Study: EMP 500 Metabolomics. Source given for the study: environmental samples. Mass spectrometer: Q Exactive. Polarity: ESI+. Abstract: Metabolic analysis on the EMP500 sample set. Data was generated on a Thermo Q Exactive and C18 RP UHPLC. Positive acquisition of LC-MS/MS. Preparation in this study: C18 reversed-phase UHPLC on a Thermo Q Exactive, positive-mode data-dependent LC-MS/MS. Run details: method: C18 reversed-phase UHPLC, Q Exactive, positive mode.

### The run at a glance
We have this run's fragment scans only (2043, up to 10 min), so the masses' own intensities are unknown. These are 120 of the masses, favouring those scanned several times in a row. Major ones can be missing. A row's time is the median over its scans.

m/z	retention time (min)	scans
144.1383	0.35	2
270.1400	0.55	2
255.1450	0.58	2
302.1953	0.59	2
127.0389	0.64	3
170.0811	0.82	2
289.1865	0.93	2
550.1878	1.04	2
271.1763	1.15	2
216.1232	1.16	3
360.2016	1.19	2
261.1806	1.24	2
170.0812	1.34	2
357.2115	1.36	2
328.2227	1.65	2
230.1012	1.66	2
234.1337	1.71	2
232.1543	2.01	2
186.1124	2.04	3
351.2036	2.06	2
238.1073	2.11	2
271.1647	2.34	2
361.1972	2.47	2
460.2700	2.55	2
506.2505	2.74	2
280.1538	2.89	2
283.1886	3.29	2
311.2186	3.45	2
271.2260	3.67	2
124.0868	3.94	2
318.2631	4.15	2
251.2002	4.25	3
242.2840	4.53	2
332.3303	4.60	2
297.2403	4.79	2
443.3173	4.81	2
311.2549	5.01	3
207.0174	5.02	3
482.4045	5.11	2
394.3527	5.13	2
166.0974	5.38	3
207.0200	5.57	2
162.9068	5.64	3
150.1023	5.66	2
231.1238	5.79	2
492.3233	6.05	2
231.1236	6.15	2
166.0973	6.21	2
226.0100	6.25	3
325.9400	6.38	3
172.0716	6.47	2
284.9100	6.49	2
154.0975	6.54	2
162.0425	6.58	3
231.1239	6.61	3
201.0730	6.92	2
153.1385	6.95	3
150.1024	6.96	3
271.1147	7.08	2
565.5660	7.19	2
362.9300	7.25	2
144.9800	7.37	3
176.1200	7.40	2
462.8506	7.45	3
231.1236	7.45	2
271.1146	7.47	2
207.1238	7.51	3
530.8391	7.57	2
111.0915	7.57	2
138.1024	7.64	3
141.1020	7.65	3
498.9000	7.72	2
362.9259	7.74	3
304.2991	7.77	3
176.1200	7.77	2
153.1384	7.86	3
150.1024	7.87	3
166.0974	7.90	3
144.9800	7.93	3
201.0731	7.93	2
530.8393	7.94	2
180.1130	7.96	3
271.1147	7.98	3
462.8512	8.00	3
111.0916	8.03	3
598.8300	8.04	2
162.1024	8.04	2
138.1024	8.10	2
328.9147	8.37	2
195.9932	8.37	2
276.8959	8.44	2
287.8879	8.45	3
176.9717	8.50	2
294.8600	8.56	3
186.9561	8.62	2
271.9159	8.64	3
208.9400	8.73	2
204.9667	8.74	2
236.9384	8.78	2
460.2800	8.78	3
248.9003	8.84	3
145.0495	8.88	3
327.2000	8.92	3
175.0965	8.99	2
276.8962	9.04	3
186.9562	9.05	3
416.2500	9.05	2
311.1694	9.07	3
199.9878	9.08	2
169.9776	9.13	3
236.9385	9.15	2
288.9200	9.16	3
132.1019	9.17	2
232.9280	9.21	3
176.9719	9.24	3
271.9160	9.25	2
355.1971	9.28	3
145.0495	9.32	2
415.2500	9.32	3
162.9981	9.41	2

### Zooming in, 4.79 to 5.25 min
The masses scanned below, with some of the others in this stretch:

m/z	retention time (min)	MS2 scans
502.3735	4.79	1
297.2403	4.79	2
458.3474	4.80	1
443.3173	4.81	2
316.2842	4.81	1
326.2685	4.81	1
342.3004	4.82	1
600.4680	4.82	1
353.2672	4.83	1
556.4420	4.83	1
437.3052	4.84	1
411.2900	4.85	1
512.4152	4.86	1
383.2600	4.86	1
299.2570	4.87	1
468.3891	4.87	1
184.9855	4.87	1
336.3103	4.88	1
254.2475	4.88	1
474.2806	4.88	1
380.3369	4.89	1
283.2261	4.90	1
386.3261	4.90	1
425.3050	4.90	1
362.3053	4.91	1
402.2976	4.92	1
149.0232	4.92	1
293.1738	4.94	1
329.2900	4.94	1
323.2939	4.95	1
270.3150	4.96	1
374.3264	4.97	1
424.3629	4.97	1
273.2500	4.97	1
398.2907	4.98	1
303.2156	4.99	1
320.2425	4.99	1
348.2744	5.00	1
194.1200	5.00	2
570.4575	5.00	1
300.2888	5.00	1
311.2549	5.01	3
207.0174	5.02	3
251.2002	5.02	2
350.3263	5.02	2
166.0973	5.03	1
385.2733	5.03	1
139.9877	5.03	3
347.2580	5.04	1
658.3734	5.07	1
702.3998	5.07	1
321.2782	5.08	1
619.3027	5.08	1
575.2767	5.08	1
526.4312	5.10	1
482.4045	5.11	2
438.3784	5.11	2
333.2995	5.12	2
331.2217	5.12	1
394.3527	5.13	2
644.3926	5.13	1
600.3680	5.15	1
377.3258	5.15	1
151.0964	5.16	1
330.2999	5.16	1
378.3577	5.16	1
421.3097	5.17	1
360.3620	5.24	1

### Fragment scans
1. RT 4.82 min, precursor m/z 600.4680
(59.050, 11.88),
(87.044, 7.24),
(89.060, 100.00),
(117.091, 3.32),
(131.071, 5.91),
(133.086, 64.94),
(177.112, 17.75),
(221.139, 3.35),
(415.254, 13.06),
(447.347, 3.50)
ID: [M+NH4]+ of C30H62O10; probably Polidocanol, CCCCCCCCCCCCOCCOCCOCCOCCOCCOCCOCCOCCOCCO or a near isomer. Confidence 0.85. Class: Organooxygen compounds.
Annotated peaks: m/z 59.050 C3H7O+; m/z 87.044 C4H7O2+; m/z 89.060 C4H9O2+; m/z 131.071 C6H11O3+; m/z 133.086 C6H13O3+; m/z 177.112 C8H17O4+; m/z 415.254 C18H39O10+

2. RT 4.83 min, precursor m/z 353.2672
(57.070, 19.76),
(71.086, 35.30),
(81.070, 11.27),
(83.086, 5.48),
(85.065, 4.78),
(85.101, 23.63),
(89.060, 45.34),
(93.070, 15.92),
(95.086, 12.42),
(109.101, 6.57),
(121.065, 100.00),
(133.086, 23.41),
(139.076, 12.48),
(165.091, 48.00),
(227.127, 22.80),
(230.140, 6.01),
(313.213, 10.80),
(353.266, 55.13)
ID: Fragments with one fitting formula: 121.065 C8H9O+, 109.101 C8H13+, 95.086 C7H11+, 93.070 C7H9+, 89.060 C4H9O2+, 85.101 C6H13+, 83.086 C6H11+, 81.070 C6H9+, 71.086 C5H11+, 57.070 C4H9+.

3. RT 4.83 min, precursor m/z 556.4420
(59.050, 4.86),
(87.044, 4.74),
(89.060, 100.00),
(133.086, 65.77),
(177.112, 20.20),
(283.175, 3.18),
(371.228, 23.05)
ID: [M+NH4]+ of C28H58O9; probably Octaethylene glycol monododecyl ether, CCCCCCCCCCCCOCCOCCOCCOCCOCCOCCOCCOCCO or a near isomer. Confidence 0.74. Class: Organooxygen compounds.
Annotated peaks: m/z 59.050 C3H7O+; m/z 87.044 C4H7O2+; m/z 89.060 C4H9O2+; m/z 133.086 C6H13O3+; m/z 177.112 C8H17O4+; m/z 371.228 C16H35O9+

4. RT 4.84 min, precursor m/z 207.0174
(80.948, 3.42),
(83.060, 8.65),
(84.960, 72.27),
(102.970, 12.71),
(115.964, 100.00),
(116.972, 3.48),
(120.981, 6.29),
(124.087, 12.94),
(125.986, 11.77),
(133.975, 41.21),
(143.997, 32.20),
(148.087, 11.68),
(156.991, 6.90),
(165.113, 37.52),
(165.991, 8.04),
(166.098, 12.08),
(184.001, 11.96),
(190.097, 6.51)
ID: Likely inorganic or metal-containing ion. This scan alone may not settle the call. Confidence 0.78.

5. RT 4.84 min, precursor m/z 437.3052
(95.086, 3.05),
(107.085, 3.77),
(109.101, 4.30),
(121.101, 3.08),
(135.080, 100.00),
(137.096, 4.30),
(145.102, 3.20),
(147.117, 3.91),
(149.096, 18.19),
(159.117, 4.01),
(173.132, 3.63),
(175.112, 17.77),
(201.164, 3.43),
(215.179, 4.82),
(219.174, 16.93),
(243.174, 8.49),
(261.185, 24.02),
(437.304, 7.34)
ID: The ion is C29H41O3+. Confidence 0.97.
Annotated peaks: m/z 109.101 C8H13+; m/z 135.080 C9H11O+; m/z 137.096 C9H13O+; m/z 149.096 C10H13O+; m/z 159.117 C12H15+; m/z 175.112 C12H15O+; m/z 215.179 C16H23+; m/z 219.174 C15H23O+; m/z 243.174 C17H23O+; m/z 261.185 C17H25O2+; m/z 437.304 C29H41O3+ precursor

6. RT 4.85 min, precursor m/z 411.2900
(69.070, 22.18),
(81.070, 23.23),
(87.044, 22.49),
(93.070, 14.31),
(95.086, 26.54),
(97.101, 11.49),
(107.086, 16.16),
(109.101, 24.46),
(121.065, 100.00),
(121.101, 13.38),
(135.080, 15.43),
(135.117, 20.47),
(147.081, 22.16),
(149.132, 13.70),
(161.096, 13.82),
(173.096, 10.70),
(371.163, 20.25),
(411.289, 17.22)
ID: The ion is C27H39O3+. Confidence 1.00. Class: Steroids and steroid derivatives.
Annotated peaks: m/z 69.070 C5H9+; m/z 81.070 C6H9+; m/z 87.044 C4H7O2+; m/z 93.070 C7H9+; m/z 95.086 C7H11+; m/z 97.101 C7H13+; m/z 107.086 C8H11+; m/z 109.101 C8H13+; m/z 121.065 C8H9O+; m/z 121.101 C9H13+; m/z 135.080 C9H11O+; m/z 135.117 C10H15+; m/z 147.081 C10H11O+; m/z 149.132 C11H17+; m/z 161.096 C11H13O+; m/z 173.096 C12H13O+; m/z 411.289 C27H39O3+ precursor

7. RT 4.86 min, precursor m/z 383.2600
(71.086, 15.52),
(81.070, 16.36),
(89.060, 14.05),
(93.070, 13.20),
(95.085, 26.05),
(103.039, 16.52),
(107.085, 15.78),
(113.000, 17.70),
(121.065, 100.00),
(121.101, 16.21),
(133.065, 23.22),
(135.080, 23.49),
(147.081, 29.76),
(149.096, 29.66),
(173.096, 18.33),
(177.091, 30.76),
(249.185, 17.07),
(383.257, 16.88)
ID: Ion formula probably C25H35O3+. Confidence 0.72.
Annotated peaks: m/z 71.086 C5H11+; m/z 81.070 C6H9+; m/z 93.070 C7H9+; m/z 95.085 C7H11+; m/z 103.039 C4H7O3+; m/z 107.085 C8H11+; m/z 121.065 C8H9O+; m/z 121.101 C9H13+; m/z 133.065 C9H9O+; m/z 135.080 C9H11O+; m/z 147.081 C10H11O+; m/z 149.096 C10H13O+; m/z 173.096 C12H13O+; m/z 177.091 C11H13O2+; m/z 249.185 C16H25O2+; m/z 383.257 C25H35O3+ precursor

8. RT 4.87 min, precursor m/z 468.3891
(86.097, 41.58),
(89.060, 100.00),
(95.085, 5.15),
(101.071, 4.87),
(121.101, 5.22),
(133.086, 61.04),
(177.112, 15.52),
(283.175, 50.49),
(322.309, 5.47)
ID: Ion formula probably C24H54NO7+. Confidence 0.90. Class: Organooxygen compounds.
Annotated peaks: m/z 95.085 C7H11+; m/z 121.101 C9H13+; m/z 283.175 C12H27O7+; m/z 322.309 C21H40NO+

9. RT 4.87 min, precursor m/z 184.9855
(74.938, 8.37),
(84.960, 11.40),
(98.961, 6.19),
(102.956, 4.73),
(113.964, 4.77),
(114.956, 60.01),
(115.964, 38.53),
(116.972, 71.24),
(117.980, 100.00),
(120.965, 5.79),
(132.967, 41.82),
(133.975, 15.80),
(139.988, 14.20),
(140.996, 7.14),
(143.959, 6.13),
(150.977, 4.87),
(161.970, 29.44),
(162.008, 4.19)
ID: Likely inorganic or metal-containing ion. Confidence 0.80.

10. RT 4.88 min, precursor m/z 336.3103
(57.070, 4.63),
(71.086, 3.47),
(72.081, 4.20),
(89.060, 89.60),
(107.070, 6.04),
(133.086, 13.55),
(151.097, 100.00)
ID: [M+NH4]+ of C18H38O4; probably Triethylene Glycol Monododecyl Ether, CCCCCCCCCCCCOCCOCCOCCO or a near isomer. Confidence 0.78. Class: Organooxygen compounds.
Annotated peaks: m/z 57.070 C4H9+; m/z 107.070 C4H11O3+; m/z 151.097 C6H15O4+

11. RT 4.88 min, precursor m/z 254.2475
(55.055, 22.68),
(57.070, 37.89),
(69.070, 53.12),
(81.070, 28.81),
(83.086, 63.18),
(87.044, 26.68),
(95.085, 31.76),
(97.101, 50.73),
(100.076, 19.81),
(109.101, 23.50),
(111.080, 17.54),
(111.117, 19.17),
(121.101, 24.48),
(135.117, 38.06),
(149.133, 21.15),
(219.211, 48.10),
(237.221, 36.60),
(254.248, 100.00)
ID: Likely formula C16H31NO ([M+H]+, ion C16H32NO+). Confidence 0.75. Class: Fatty Acyls.
Annotated peaks: m/z 55.055 C4H7+; m/z 57.070 C4H9+; m/z 69.070 C5H9+; m/z 81.070 C6H9+; m/z 83.086 C6H11+; m/z 95.085 C7H11+; m/z 97.101 C7H13+; m/z 100.076 C5H10NO+; m/z 109.101 C8H13+; m/z 111.080 C7H11O+; m/z 111.117 C8H15+; m/z 121.101 C9H13+; m/z 135.117 C10H15+; m/z 219.211 C16H27+; m/z 237.221 C16H29O+; m/z 254.248 C16H32NO+ precursor

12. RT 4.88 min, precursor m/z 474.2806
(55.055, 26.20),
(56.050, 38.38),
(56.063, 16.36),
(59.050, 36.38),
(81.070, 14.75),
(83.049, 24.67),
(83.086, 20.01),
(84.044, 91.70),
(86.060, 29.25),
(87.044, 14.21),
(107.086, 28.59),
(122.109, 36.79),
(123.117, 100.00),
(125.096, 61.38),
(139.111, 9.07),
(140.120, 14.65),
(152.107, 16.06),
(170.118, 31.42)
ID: Likely formula C22H36N2O8 ([M+NH4]+, ion C22H40N3O8+). Another ion of the same compound would help confirm this. Confidence 0.83.
Annotated peaks: m/z 55.055 C4H7+; m/z 56.050 C3H6N+; m/z 59.050 C3H7O+; m/z 81.070 C6H9+; m/z 83.049 C5H7O+; m/z 83.086 C6H11+; m/z 84.044 C4H6NO+; m/z 86.060 C4H8NO+; m/z 87.044 C4H7O2+; m/z 107.086 C8H11+; m/z 123.117 C9H15+; m/z 125.096 C8H13O+; m/z 139.111 C9H15O+; m/z 152.107 C9H14NO+; m/z 170.118 C9H16NO2+

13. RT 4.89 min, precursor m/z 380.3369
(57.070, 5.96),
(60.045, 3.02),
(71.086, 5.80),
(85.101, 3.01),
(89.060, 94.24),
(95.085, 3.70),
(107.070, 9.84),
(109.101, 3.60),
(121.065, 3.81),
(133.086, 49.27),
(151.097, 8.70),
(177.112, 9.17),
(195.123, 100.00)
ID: Tentatively 3,6,9,12-Tetraoxatetracosan-1-ol, CCCCCCCCCCCCOCCOCCOCCOCCO or a related isomer (C20H42O5, [M+NH4]+). Confidence 0.69. Class: Organooxygen compounds.
Annotated peaks: m/z 57.070 C4H9+; m/z 71.086 C5H11+; m/z 107.070 C4H11O3+; m/z 151.097 C6H15O4+; m/z 195.123 C8H19O5+

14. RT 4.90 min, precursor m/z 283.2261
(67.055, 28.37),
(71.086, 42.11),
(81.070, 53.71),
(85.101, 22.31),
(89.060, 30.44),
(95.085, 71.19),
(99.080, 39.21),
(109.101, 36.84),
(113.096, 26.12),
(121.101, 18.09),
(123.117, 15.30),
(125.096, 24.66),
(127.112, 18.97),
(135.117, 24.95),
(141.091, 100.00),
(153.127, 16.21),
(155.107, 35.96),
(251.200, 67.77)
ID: A weak lead: FA 16:2;O methyl ester, C17H30O3, [M+H]+. Confidence 0.52.
Annotated peaks: m/z 67.055 C5H7+; m/z 71.086 C5H11+; m/z 81.070 C6H9+; m/z 85.101 C6H13+; m/z 95.085 C7H11+; m/z 99.080 C6H11O+; m/z 109.101 C8H13+; m/z 113.096 C7H13O+; m/z 121.101 C9H13+; m/z 123.117 C9H15+; m/z 125.096 C8H13O+; m/z 127.112 C8H15O+; m/z 135.117 C10H15+; m/z 141.091 C8H13O2+; m/z 153.127 C10H17O+; m/z 155.107 C9H15O2+; m/z 251.200 C16H27O2+

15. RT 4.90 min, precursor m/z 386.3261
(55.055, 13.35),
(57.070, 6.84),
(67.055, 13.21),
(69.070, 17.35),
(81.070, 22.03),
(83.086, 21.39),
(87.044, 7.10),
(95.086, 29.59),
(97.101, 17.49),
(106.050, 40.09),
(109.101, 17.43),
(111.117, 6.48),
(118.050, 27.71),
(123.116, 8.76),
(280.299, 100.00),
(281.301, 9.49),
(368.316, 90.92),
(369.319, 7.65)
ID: The ion is C22H44NO4+. Confidence 1.00.
Annotated peaks: m/z 55.055 C4H7+; m/z 57.070 C4H9+; m/z 67.055 C5H7+; m/z 69.070 C5H9+; m/z 81.070 C6H9+; m/z 83.086 C6H11+; m/z 87.044 C4H7O2+; m/z 95.086 C7H11+; m/z 97.101 C7H13+; m/z 106.050 C3H8NO3+; m/z 109.101 C8H13+; m/z 111.117 C8H15+; m/z 118.050 C4H8NO3+; m/z 123.116 C9H15+; m/z 280.299 C19H38N+; m/z 368.316 C22H42NO3+

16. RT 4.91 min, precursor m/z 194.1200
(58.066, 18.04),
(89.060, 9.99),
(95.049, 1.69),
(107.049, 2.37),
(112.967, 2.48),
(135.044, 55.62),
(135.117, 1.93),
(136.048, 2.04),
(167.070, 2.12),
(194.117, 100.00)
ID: Likely formula C11H15NO2 ([M+H]+, ion C11H16NO2+). Confidence 0.82.
Annotated peaks: m/z 58.066 C3H8N+; m/z 107.049 C7H7O+; m/z 135.044 C8H7O2+; m/z 194.117 C11H16NO2+ precursor
Possible structures for C11H15NO2 [M+H]+ (probability): 0.20 Butyl 4-aminobenzoate, CCCCOC(=O)c1ccc(N)cc1; 0.04 pentyl pyridine-4-carboxylate, CCCCCOC(=O)c1ccncc1; 0.76 none of these

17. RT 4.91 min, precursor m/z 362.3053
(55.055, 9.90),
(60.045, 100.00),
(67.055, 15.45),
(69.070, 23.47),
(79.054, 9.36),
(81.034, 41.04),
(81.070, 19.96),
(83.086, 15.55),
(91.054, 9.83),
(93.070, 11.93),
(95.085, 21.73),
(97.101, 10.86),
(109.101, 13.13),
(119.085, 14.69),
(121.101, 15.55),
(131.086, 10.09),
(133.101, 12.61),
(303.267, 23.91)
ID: The ion is C23H40NO2+. Confidence 0.93.
Annotated peaks: m/z 55.055 C4H7+; m/z 60.045 C2H6NO+; m/z 67.055 C5H7+; m/z 69.070 C5H9+; m/z 79.054 C6H7+; m/z 81.034 C5H5O+; m/z 81.070 C6H9+; m/z 83.086 C6H11+; m/z 91.054 C7H7+; m/z 93.070 C7H9+; m/z 95.085 C7H11+; m/z 97.101 C7H13+; m/z 109.101 C8H13+; m/z 119.085 C9H11+; m/z 121.101 C9H13+; m/z 131.086 C10H11+; m/z 133.101 C10H13+; m/z 303.267 C21H35O+

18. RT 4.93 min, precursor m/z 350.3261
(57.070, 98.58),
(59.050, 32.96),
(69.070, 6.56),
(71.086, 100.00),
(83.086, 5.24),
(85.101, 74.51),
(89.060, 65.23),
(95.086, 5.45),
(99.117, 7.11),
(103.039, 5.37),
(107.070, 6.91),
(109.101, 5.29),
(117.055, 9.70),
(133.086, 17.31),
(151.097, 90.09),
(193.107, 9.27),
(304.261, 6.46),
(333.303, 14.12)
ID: Tentatively 2-[2-(2-tridecoxyethoxy)ethoxy]ethanol, CCCCCCCCCCCCCOCCOCCOCCO or a related isomer (C19H40O4, [M+NH4]+). Confidence 0.56. Class: Organooxygen compounds.
Annotated peaks: m/z 57.070 C4H9+; m/z 59.050 C3H7O+; m/z 69.070 C5H9+; m/z 71.086 C5H11+; m/z 83.086 C6H11+; m/z 85.101 C6H13+; m/z 95.086 C7H11+; m/z 99.117 C7H15+; m/z 103.039 C4H7O3+; m/z 107.070 C4H11O3+; m/z 109.101 C8H13+; m/z 117.055 C5H9O3+; m/z 151.097 C6H15O4+

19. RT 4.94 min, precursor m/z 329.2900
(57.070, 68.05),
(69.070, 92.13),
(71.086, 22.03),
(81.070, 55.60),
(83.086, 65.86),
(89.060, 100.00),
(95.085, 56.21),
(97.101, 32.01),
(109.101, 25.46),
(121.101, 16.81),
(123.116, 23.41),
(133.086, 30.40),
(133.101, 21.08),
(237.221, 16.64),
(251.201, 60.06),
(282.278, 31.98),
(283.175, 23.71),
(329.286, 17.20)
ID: Fragments with one fitting formula: 123.116 C9H15+, 121.101 C9H13+, 109.101 C8H13+, 97.101 C7H13+, 95.085 C7H11+, 89.060 C4H9O2+, 83.086 C6H11+, 81.070 C6H9+, 71.086 C5H11+, 69.070 C5H9+, 57.070 C4H9+.

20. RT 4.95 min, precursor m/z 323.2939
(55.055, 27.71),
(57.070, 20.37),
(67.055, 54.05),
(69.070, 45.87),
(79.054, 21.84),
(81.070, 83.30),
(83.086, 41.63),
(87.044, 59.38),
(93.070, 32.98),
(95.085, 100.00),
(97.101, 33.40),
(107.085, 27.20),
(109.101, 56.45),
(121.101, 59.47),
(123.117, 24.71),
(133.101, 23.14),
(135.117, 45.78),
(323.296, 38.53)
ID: The ion is C21H39O2+. Confidence 1.00. Class: Fatty Acyls.
Annotated peaks: m/z 55.055 C4H7+; m/z 57.070 C4H9+; m/z 67.055 C5H7+; m/z 69.070 C5H9+; m/z 79.054 C6H7+; m/z 81.070 C6H9+; m/z 83.086 C6H11+; m/z 87.044 C4H7O2+; m/z 93.070 C7H9+; m/z 95.085 C7H11+; m/z 97.101 C7H13+; m/z 107.085 C8H11+; m/z 109.101 C8H13+; m/z 121.101 C9H13+; m/z 123.117 C9H15+; m/z 133.101 C10H13+; m/z 135.117 C10H15+; m/z 323.296 C21H39O2+ precursor

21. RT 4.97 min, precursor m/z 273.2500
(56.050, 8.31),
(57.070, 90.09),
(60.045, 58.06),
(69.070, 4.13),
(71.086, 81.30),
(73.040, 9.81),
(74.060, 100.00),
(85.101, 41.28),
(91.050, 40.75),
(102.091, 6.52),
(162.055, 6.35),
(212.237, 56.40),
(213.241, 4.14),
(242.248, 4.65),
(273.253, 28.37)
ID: Fragments with one fitting formula: 73.040 C2H5N2O+, 71.086 C5H11+, 60.045 C2H6NO+, 57.070 C4H9+, 56.050 C3H6N+.

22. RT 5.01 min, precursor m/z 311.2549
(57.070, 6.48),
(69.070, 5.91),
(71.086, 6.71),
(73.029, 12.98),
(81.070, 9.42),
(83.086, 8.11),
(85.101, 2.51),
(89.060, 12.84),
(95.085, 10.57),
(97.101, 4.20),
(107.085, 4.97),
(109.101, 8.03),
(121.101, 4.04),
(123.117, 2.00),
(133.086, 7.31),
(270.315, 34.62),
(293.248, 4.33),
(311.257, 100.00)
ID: Fragments with one fitting formula: 133.086 C6H13O3+, 109.101 C8H13+, 107.085 C8H11+, 97.101 C7H13+, 95.085 C7H11+, 89.060 C4H9O2+, 85.101 C6H13+, 83.086 C6H11+, 81.070 C6H9+, 73.029 C3H5O2+, 71.086 C5H11+, 69.070 C5H9+, 57.070 C4H9+.

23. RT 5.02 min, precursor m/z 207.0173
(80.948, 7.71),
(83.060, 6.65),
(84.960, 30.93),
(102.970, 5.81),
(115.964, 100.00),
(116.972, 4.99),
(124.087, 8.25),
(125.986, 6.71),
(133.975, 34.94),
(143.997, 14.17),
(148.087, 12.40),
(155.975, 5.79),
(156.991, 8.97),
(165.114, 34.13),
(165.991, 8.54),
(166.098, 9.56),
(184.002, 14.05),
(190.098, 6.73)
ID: Fragments with one fitting formula: 83.060 C4H7N2+.

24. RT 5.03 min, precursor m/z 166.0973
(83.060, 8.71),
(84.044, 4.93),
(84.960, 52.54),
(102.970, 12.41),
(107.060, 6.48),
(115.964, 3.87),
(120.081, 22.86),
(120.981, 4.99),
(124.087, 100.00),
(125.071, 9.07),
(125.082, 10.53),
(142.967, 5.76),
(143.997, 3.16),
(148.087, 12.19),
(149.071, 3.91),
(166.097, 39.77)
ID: Ion formula probably C8H12N3O+. Confidence 0.68.
Annotated peaks: m/z 83.060 C4H7N2+; m/z 84.044 C4H6NO+; m/z 107.060 C6H7N2+; m/z 124.087 C6H10N3+; m/z 125.071 C6H9N2O+; m/z 148.087 C8H10N3+; m/z 166.097 C8H12N3O+ precursor
Possible structures for C8H11N3O [M+H]+ (probability): 0.04 N-(4,6-dimethylpyrimidin-2-yl)acetamide, CC(=O)Nc1nc(C)cc(C)n1; 0.03 1-(4,6-dimethyl-1,3,5-triazin-2-yl)propan-2-one, CC(=O)Cc1nc(C)nc(C)n1; 0.03 N-(2,6-dimethylpyrimidin-4-yl)acetamide, CC(=O)Nc1cc(C)nc(C)n1 (in silico); 0.90 none of these

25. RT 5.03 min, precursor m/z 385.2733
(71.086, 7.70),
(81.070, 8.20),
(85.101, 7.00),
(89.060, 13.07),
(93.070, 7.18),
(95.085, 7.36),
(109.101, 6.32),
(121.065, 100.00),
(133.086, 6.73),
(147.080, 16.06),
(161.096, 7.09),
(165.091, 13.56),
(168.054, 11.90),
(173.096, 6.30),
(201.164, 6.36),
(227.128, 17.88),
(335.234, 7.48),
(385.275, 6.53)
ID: The ion is C25H37O3+. Possibly formed in the source. Confidence 1.00.
Annotated peaks: m/z 71.086 C5H11+; m/z 81.070 C6H9+; m/z 85.101 C6H13+; m/z 93.070 C7H9+; m/z 95.085 C7H11+; m/z 109.101 C8H13+; m/z 121.065 C8H9O+; m/z 147.080 C10H11O+; m/z 161.096 C11H13O+; m/z 165.091 C10H13O2+; m/z 173.096 C12H13O+; m/z 201.164 C15H21+; m/z 385.275 C25H37O3+ precursor

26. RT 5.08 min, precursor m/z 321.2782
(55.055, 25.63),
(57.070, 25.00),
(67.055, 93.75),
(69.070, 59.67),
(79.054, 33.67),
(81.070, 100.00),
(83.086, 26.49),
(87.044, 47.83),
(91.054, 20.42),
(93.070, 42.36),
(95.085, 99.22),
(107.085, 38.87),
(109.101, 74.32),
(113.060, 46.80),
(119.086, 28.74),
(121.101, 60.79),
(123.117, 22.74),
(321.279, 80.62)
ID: The ion is C21H37O2+. Confidence 1.00.
Annotated peaks: m/z 55.055 C4H7+; m/z 57.070 C4H9+; m/z 67.055 C5H7+; m/z 69.070 C5H9+; m/z 79.054 C6H7+; m/z 81.070 C6H9+; m/z 83.086 C6H11+; m/z 87.044 C4H7O2+; m/z 91.054 C7H7+; m/z 93.070 C7H9+; m/z 95.085 C7H11+; m/z 107.085 C8H11+; m/z 109.101 C8H13+; m/z 113.060 C6H9O2+; m/z 119.086 C9H11+; m/z 121.101 C9H13+; m/z 123.117 C9H15+; m/z 321.279 C21H37O2+ precursor

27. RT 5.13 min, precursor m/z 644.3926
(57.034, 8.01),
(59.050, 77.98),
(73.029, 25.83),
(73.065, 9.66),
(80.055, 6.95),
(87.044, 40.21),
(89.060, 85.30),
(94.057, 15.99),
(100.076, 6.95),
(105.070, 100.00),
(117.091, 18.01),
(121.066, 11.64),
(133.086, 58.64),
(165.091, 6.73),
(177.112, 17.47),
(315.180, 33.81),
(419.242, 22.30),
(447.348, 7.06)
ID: Fragments with one fitting formula: 133.086 C6H13O3+, 121.066 C8H9O+, 117.091 C6H13O2+, 105.070 C8H9+, 89.060 C4H9O2+, 87.044 C4H7O2+, 73.065 C4H9O+, 73.029 C3H5O2+, 59.050 C3H7O+, 57.034 C3H5O+.

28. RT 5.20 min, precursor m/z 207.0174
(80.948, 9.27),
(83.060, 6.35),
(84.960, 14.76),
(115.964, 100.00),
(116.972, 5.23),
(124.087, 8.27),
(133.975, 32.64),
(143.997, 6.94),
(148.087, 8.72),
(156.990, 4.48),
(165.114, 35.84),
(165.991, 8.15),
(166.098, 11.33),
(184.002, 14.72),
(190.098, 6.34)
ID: Fragments with one fitting formula: 83.060 C4H7N2+.

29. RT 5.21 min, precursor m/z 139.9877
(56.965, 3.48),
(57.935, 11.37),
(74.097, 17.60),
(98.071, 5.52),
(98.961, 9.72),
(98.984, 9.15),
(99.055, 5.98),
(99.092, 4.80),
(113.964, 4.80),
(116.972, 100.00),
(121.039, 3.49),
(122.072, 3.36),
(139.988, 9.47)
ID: Probably not a sample metabolite as such: nickel adduct ion, NiC4H6N2+. Confidence 0.60.

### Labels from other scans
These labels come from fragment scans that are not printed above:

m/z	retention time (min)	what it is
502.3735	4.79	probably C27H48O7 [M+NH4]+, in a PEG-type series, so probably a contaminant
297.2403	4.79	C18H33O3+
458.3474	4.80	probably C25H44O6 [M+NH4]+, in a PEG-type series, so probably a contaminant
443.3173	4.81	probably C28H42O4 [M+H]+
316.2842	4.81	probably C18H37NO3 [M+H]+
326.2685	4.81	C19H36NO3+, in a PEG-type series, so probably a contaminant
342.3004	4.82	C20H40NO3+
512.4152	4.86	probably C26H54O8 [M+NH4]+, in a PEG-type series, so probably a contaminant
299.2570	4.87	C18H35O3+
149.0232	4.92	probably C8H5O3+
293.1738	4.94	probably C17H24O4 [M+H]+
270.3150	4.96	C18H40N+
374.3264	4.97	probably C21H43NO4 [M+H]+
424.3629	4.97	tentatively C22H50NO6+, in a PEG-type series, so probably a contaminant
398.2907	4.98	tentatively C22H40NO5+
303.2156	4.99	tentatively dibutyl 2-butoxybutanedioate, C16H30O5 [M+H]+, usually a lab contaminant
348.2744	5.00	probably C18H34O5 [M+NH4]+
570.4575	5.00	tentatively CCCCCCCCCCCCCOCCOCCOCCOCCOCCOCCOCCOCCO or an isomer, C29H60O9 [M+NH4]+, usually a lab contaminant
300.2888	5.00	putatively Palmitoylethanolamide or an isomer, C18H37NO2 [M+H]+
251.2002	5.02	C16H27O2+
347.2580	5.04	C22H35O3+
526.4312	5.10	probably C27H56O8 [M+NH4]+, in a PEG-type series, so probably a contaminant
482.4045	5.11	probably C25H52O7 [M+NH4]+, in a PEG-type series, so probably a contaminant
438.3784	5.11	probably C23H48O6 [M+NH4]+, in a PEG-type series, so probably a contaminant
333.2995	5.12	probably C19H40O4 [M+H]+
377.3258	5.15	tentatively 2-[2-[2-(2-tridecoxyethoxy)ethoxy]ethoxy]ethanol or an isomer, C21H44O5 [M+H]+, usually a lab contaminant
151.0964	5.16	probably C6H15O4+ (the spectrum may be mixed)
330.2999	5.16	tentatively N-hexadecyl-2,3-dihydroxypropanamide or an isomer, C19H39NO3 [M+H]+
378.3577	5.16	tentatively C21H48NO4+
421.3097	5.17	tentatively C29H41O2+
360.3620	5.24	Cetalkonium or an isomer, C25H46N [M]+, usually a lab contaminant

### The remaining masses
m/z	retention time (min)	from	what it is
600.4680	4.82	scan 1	likely Polidocanol or an isomer, C30H62O10 [M+NH4]+, usually a lab contaminant
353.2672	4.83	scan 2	unknown
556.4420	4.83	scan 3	likely Octaethylene glycol monododecyl ether or an isomer, C28H58O9 [M+NH4]+, usually a lab contaminant
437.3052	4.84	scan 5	C29H41O3+
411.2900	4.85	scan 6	C27H39O3+
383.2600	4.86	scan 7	tentatively C25H35O3+
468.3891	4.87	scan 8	tentatively C24H54NO7+, in a PEG-type series, so probably a contaminant
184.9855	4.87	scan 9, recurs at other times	probably an inorganic or metal-containing ion (perhaps background, or a peak's tail)
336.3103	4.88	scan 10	likely Triethylene Glycol Monododecyl Ether or an isomer, C18H38O4 [M+NH4]+, usually a lab contaminant
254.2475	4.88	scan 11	probably C16H31NO [M+H]+
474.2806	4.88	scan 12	probably C22H36N2O8 [M+NH4]+
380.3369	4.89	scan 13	tentatively 3,6,9,12-Tetraoxatetracosan-1-ol or an isomer, C20H42O5 [M+NH4]+, usually a lab contaminant
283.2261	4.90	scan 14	tentatively FA 16:2;O methyl ester, C17H30O3 [M+H]+
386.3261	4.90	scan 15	C22H44NO4+
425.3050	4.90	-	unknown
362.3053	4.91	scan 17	C23H40NO2+
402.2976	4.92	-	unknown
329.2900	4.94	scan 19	unknown
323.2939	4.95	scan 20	C21H39O2+
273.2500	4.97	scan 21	unknown
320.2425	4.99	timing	probably [M+NH4]+ of the molecule that gives 303.2156 (tentatively dibutyl 2-butoxybutanedioate), usually a lab contaminant
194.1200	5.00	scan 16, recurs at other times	probably C11H15NO2 [M+H]+ (perhaps background, or a peak's tail)
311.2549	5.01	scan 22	unknown
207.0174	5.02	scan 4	probably an inorganic or metal-containing ion
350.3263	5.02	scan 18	tentatively 2-[2-(2-tridecoxyethoxy)ethoxy]ethanol or an isomer, C19H40O4 [M+NH4]+, usually a lab contaminant
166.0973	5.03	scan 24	tentatively C8H12N3O+
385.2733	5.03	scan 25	C25H37O3+
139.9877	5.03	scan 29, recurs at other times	probably a nickel adduct ion (perhaps background, or a peak's tail)
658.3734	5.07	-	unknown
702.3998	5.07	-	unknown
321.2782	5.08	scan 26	C21H37O2+
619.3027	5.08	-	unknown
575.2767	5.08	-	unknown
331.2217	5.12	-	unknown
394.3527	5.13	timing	probably [M+NH4]+ of the molecule that gives 377.3258 (C21H44O5), usually a lab contaminant
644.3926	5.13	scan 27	unknown
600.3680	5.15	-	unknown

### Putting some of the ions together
- At 4.99 min, 2 masses probably come from one molecule, tentatively dibutyl 2-butoxybutanedioate (C16H30O5), usually a lab contaminant: 303.2156 [M+H]+ and 320.2425 [M+NH4]+.
- At 5.15 min, 2 masses probably come from one molecule, tentatively 2-[2-[2-(2-tridecoxyethoxy)ethoxy]ethoxy]ethanol or an isomer (C21H44O5), usually a lab contaminant: 377.3258 [M+H]+ and 394.3527 [M+NH4]+.